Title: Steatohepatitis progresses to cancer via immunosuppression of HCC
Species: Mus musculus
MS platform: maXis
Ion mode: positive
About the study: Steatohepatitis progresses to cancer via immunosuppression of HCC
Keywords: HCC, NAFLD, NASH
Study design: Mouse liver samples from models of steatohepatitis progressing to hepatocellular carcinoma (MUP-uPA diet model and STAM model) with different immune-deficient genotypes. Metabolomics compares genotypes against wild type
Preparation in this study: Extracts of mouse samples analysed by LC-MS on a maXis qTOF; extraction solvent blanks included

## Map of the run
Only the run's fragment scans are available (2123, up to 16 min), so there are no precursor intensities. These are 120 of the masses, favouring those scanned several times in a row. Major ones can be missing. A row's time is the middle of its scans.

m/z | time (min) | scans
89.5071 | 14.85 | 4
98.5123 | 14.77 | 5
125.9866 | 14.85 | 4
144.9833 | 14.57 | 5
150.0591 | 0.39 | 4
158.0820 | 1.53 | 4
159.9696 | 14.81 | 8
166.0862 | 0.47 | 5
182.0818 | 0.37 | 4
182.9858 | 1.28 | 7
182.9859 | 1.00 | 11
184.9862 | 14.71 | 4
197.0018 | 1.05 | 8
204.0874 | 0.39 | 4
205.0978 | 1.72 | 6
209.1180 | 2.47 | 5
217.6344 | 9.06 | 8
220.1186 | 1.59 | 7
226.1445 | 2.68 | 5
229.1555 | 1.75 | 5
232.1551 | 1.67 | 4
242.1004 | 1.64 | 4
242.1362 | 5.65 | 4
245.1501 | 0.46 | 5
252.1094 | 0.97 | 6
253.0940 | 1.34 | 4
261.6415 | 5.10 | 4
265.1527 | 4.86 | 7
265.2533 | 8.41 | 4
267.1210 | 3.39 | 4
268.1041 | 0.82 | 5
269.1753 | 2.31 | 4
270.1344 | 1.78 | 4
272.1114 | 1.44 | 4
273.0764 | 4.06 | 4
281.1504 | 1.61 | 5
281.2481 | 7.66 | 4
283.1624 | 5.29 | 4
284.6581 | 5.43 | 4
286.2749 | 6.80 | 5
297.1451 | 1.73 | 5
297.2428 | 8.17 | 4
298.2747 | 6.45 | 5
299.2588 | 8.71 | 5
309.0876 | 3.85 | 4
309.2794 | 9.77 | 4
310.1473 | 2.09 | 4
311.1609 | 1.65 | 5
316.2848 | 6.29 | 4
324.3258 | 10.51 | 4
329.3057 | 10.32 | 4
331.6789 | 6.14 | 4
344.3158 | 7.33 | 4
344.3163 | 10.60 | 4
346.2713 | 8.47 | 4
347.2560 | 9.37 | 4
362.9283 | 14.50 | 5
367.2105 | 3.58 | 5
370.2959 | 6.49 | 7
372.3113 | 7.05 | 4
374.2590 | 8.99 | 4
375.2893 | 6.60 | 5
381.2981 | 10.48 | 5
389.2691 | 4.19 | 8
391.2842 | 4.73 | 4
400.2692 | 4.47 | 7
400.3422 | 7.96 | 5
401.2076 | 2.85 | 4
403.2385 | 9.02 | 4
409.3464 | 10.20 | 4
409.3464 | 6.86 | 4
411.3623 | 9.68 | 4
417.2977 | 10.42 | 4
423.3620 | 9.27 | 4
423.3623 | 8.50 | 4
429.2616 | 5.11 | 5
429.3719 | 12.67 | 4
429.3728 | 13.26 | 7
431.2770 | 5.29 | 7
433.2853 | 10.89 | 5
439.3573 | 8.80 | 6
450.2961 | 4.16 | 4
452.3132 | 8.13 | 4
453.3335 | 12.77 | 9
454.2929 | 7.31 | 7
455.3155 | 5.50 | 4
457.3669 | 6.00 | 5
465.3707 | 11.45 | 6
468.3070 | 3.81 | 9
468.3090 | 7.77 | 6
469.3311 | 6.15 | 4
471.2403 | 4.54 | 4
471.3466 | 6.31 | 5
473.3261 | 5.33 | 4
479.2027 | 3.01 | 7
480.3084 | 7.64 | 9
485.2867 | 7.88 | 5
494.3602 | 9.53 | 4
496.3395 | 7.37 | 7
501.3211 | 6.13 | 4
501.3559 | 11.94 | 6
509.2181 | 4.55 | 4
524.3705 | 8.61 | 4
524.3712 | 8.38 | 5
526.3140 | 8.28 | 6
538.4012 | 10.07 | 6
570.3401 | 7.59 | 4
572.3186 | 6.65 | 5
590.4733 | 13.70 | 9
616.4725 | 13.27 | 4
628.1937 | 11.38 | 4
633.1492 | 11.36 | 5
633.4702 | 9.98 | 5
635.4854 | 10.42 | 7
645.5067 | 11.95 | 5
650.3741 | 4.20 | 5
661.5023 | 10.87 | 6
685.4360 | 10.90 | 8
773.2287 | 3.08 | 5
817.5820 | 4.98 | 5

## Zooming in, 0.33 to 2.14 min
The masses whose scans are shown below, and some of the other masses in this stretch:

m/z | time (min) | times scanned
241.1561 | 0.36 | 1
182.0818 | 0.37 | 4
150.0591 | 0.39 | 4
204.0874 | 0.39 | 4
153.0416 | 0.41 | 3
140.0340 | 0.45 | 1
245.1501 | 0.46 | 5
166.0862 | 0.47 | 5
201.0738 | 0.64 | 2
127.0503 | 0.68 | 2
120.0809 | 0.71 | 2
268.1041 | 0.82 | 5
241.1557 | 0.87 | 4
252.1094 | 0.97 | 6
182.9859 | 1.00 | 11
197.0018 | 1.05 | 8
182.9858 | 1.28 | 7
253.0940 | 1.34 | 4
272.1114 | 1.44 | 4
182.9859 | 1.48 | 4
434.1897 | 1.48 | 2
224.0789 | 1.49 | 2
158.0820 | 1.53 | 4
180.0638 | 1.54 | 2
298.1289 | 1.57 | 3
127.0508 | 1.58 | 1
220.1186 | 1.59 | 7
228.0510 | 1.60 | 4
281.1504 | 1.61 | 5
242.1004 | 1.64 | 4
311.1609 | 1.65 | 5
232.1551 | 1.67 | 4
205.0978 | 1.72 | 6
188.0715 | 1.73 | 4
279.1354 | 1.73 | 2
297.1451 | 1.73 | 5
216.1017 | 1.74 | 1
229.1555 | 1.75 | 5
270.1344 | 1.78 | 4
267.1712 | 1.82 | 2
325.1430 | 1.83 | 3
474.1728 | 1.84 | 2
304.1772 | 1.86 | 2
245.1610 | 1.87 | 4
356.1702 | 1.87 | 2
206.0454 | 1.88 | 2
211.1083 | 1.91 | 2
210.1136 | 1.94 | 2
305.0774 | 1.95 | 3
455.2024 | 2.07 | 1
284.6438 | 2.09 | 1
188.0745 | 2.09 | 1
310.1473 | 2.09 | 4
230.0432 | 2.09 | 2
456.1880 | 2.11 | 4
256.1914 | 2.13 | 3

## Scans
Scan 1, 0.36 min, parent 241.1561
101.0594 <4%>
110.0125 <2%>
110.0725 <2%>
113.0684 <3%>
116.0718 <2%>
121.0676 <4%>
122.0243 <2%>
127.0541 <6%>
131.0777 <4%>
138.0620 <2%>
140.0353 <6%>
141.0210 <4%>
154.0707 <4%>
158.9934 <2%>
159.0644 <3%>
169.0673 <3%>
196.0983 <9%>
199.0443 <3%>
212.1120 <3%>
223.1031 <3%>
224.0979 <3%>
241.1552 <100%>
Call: Tentative composition C12H21N2O3+. This spectrum alone may not be enough to confirm it.

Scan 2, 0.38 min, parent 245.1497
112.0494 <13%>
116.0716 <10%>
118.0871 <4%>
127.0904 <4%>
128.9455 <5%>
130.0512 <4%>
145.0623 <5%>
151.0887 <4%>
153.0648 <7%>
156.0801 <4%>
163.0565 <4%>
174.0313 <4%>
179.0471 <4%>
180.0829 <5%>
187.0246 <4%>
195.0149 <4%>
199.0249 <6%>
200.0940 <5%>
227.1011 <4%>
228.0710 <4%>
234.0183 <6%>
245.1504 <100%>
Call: Fragments with one fitting formula: 118.0871 C5H12NO2+, 116.0716 C5H10NO2+. No confident formula. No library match.

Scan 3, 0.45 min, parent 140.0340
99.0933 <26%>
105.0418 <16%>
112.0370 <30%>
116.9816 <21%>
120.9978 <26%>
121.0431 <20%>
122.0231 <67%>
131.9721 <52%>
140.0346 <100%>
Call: C6H6NO3+; most likely C6H5NO3 as [M+H]+. No structure assigned.

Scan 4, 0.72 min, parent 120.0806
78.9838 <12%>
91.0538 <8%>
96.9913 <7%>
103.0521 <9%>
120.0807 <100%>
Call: Tentative composition C8H10N+. A better scan would help confirm this.

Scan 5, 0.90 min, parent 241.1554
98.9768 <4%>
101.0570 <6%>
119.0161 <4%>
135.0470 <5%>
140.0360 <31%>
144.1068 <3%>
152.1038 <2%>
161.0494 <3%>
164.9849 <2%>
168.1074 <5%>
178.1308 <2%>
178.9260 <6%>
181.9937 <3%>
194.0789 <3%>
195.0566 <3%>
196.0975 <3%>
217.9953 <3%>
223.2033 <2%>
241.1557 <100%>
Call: Tentative composition C12H21N2O3+. A better scan would help confirm this.

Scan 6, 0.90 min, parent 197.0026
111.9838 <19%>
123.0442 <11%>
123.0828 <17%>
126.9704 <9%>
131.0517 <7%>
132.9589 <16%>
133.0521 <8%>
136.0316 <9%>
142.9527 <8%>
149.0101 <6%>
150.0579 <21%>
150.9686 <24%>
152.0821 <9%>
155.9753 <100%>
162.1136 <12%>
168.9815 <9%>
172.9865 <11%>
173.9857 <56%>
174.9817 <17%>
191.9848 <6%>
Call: Likely inorganic or metal-containing ion. A better scan would help confirm this.

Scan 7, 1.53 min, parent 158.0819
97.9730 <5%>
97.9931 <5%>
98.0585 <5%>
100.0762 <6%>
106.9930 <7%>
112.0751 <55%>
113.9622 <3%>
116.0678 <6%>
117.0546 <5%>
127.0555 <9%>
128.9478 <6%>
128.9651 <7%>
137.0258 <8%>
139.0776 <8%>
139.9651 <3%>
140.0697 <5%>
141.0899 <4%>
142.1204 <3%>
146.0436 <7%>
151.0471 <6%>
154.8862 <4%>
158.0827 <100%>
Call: C7H12NO3+; most likely C7H11NO3 as [M+H]+. No structure assigned.

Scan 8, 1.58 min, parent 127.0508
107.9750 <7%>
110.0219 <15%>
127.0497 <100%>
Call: Tentative composition C5H7N2O2+. A better scan would help confirm this.

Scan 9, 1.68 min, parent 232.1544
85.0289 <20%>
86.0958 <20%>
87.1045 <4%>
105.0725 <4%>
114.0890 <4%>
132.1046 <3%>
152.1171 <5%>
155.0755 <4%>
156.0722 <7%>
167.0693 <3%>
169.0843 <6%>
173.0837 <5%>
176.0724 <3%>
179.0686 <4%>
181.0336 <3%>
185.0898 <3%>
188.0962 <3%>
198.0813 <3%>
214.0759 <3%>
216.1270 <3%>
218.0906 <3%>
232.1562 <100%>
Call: Tentative composition C11H22NO4+.

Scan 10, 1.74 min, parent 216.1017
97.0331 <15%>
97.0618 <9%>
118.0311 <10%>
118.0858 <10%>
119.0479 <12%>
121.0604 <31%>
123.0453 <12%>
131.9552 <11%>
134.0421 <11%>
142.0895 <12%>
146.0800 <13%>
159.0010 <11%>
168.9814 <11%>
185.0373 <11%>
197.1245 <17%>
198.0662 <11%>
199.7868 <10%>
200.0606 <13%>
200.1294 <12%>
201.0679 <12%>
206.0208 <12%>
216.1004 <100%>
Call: Fragments with one fitting formula: 123.0453 C7H7O2+. No confident formula. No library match.

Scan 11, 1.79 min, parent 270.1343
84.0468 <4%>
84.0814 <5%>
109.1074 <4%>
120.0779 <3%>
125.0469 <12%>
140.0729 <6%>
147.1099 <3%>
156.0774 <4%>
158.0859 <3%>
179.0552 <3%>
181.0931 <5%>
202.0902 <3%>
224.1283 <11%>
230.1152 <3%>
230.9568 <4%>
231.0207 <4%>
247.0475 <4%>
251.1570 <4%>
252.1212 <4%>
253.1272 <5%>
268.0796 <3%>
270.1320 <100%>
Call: Tentative composition C13H20NO5+. A better scan would help confirm this.

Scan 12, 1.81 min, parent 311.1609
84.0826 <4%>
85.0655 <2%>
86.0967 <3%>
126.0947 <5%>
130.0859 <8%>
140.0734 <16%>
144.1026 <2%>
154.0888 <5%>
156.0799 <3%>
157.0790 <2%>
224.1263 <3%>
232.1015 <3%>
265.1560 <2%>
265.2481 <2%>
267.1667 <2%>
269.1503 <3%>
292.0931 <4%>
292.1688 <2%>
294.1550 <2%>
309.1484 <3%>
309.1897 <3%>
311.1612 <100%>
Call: Tentative composition C15H23N2O5+.

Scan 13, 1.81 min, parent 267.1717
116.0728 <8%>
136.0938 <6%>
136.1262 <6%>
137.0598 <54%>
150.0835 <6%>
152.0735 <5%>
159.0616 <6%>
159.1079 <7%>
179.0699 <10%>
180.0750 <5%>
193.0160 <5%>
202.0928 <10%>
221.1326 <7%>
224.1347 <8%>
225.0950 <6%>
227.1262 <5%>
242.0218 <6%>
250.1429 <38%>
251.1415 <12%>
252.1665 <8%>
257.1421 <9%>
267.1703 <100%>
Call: Tentative composition C14H23N2O3+.

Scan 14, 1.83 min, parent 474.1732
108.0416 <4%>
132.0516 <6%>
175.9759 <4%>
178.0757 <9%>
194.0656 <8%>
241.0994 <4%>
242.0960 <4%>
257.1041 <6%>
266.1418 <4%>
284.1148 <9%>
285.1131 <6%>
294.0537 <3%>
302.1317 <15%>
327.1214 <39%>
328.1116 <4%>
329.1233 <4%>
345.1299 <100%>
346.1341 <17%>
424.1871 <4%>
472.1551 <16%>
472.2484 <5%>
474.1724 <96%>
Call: Tentatively Folinic acid, Nc1nc(=O)c2c([nH]1)NCC(CNc1ccc(C(=O)NC(CCC(=O)O)C(=O)O)cc1)N2C=O (C20H23N7O7, [M+H]+). Likely class: Carboxylic acids and derivatives. A better scan would help confirm this.
Possible structures for C20H23N7O7 [M+H]+ (probability): Folinic acid, Nc1nc(=O)c2c([nH]1)NCC(CNc1ccc(C(=O)NC(CCC(=O)O)C(=O)O)cc1)N2C=O, p=0.70; CN1C(=O)c2nc(N)nc(=O)n2CC1CNc1ccc(C(=O)NC(CCC(=O)O)C(=O)O)cc1, p=0.04; 10-Formyltetrahydrofolate, Nc1nc2c(c(=O)[nH]1)NC(CN(C=O)c1ccc(C(=O)NC(CCC(=O)O)C(=O)O)cc1)CN2, p=0.03; not listed, p=0.23
Assigned peaks: 194.0656 = C6H12NO6+; 302.1317 = C10H18N6O5+•; 345.1299 = C15H17N6O4+; 474.1724 = precursor

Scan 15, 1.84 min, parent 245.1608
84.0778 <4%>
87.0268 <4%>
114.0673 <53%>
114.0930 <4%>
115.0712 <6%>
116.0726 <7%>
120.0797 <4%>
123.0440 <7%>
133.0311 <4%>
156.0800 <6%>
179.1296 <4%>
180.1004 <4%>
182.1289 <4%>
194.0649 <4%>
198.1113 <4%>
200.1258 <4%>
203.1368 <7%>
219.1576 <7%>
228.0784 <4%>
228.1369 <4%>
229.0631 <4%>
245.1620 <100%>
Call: C10H21N4O3+; most likely C10H20N4O3 as [M+H]+. No structure assigned.
Assigned peaks: 114.0673 = C4H8N3O+; 123.0440 = C7H7O2+; 179.1296 = C9H15N4+; 182.1289 = C9H16N3O+ (CH5NO2 lost); 245.1620 = precursor

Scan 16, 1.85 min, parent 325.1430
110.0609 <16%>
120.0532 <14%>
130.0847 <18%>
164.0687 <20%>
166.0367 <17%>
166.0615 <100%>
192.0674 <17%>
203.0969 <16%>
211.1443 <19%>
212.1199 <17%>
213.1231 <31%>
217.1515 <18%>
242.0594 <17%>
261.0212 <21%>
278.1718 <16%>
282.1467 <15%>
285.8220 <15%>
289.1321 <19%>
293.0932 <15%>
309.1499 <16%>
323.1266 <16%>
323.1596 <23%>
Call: Fragments with one fitting formula: 110.0609 C6H8NO+. No confident formula. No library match.

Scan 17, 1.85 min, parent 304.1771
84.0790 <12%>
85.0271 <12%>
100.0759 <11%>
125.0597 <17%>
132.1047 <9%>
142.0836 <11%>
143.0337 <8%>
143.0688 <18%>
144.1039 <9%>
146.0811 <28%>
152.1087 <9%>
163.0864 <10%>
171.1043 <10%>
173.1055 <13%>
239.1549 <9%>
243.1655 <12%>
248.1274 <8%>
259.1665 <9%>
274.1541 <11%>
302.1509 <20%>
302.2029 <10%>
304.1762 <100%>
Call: Composition C15H22N5O2+; not identified further. A better scan would help confirm this.

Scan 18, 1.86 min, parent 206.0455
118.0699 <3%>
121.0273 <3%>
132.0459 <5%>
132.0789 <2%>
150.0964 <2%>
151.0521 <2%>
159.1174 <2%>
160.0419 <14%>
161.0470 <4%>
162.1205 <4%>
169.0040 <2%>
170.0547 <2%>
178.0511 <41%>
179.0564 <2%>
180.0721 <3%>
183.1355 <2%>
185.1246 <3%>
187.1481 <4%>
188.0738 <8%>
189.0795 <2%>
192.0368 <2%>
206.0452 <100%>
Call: C10H8NO4+; most likely C10H7NO4 as [M+H]+. No structure assigned.
Possible structures for C10H7NO4 [M+H]+ (probability): xanthurenic acid, O=C(O)c1cc(O)c2cccc(O)c2n1, p=0.25; not listed, p=0.75
Assigned peaks: 178.0511 = C9H8NO3+ (CO lost); 206.0452 = precursor

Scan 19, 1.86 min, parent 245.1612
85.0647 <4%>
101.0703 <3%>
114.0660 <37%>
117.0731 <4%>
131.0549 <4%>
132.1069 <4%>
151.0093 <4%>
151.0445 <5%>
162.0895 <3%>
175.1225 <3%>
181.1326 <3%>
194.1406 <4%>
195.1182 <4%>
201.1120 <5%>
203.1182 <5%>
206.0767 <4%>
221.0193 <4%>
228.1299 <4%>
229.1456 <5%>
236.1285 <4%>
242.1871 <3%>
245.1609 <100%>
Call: Tentative composition C10H21N4O3+. A better scan would help confirm this.

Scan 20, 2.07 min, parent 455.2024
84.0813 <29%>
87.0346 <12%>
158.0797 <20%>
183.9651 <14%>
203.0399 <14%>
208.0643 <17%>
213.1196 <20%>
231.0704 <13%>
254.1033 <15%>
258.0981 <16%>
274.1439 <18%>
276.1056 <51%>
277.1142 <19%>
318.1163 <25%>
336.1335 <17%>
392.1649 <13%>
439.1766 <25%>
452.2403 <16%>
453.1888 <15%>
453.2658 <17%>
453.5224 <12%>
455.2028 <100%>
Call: Fragments with one fitting formula: 84.0813 C5H10N+. No confident formula. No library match.

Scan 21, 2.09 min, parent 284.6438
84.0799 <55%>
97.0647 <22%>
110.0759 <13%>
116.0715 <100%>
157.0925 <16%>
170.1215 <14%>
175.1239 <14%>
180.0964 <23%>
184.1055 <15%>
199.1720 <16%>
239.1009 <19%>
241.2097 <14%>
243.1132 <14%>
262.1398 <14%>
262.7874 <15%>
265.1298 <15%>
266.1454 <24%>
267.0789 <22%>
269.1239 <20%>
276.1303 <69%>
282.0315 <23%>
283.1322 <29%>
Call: Fragments with one fitting formula: 84.0799 C5H10N+. No confident formula. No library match.

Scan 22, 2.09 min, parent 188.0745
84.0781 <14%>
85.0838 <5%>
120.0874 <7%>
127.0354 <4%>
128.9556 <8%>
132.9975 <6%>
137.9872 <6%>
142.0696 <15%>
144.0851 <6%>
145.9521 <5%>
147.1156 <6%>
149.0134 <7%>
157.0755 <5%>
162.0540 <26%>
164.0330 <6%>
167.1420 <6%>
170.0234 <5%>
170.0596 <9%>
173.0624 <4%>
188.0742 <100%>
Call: Tentative composition C8H14NO2S+. A better scan would help confirm this.

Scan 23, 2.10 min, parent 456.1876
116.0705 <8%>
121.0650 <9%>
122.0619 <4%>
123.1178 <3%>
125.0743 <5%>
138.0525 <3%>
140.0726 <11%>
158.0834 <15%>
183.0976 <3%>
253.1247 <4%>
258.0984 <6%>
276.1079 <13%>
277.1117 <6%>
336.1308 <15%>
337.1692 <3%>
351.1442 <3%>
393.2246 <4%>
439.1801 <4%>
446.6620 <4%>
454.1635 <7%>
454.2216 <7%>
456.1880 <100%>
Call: Fragments with one fitting formula: 123.1178 C9H15+, 116.0705 C5H10NO2+. No confident formula. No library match.

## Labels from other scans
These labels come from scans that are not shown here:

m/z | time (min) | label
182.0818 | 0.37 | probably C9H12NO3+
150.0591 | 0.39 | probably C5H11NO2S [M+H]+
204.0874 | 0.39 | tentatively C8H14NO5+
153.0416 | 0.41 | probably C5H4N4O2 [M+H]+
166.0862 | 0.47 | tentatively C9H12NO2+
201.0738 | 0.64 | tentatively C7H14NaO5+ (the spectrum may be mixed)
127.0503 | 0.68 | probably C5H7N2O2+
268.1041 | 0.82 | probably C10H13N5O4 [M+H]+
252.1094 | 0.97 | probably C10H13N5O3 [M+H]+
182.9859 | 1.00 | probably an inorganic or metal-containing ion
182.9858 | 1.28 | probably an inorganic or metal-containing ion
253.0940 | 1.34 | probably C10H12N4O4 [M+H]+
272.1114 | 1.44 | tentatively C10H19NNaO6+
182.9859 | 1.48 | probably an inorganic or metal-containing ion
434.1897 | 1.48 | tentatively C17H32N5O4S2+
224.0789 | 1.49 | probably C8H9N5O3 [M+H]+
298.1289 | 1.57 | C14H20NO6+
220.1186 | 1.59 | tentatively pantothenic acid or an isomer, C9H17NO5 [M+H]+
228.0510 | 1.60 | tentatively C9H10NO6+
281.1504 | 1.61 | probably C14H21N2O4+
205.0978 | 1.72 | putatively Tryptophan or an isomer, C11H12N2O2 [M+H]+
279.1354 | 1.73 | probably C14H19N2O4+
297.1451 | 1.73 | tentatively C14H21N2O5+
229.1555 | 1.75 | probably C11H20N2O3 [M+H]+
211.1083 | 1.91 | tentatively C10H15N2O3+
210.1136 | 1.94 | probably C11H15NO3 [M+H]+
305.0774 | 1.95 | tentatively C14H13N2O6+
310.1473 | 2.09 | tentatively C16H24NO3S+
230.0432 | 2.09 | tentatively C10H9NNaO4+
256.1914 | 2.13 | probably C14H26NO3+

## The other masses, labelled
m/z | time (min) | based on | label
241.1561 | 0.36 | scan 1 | tentatively C12H21N2O3+
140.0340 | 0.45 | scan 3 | probably C6H5NO3 [M+H]+
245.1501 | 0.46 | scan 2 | unknown
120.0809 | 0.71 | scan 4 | tentatively C8H10N+
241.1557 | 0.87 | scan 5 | tentatively C12H21N2O3+
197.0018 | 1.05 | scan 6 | probably an inorganic or metal-containing ion
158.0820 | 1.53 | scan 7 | probably C7H11NO3 [M+H]+
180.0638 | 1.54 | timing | probably [M+Na]+ of the molecule that gives 158.0820 (C7H11NO3)
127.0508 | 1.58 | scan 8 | tentatively C5H7N2O2+
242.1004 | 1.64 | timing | probably [M+Na]+ of the molecule that gives 220.1186 (tentatively pantothenic acid or an isomer)
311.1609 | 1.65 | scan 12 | tentatively C15H23N2O5+
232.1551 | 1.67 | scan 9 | tentatively C11H22NO4+
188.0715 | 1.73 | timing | probably [M+H-NH3]+ of the molecule that gives 205.0978 (putatively Tryptophan or an isomer)
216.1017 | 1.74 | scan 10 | unknown
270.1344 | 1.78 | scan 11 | tentatively C13H20NO5+
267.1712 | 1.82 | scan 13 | tentatively C14H23N2O3+
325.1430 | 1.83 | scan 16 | unknown
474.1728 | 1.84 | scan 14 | tentatively Folinic acid, C20H23N7O7 [M+H]+
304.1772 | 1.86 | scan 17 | probably C15H22N5O2+
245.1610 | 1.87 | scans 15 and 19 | probably C10H20N4O3 [M+H]+
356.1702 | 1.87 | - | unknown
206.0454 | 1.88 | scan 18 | probably C10H7NO4 [M+H]+
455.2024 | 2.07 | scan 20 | unknown
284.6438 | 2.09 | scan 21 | unknown
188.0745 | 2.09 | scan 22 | tentatively C8H14NO2S+
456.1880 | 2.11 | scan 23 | unknown

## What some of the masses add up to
- At 1.53 min, 2 masses probably come from one molecule, C7H11NO3: 158.0820 [M+H]+ and 180.0638 [M+Na]+.
- At 1.59 min, 2 masses probably come from one molecule, tentatively pantothenic acid or an isomer (C9H17NO5): 220.1186 [M+H]+ and 242.1004 [M+Na]+.
- At 1.72 min, 2 masses probably come from one molecule, putatively Tryptophan or an isomer (C11H12N2O2): 205.0978 [M+H]+ and 188.0715 [M+H-NH3]+.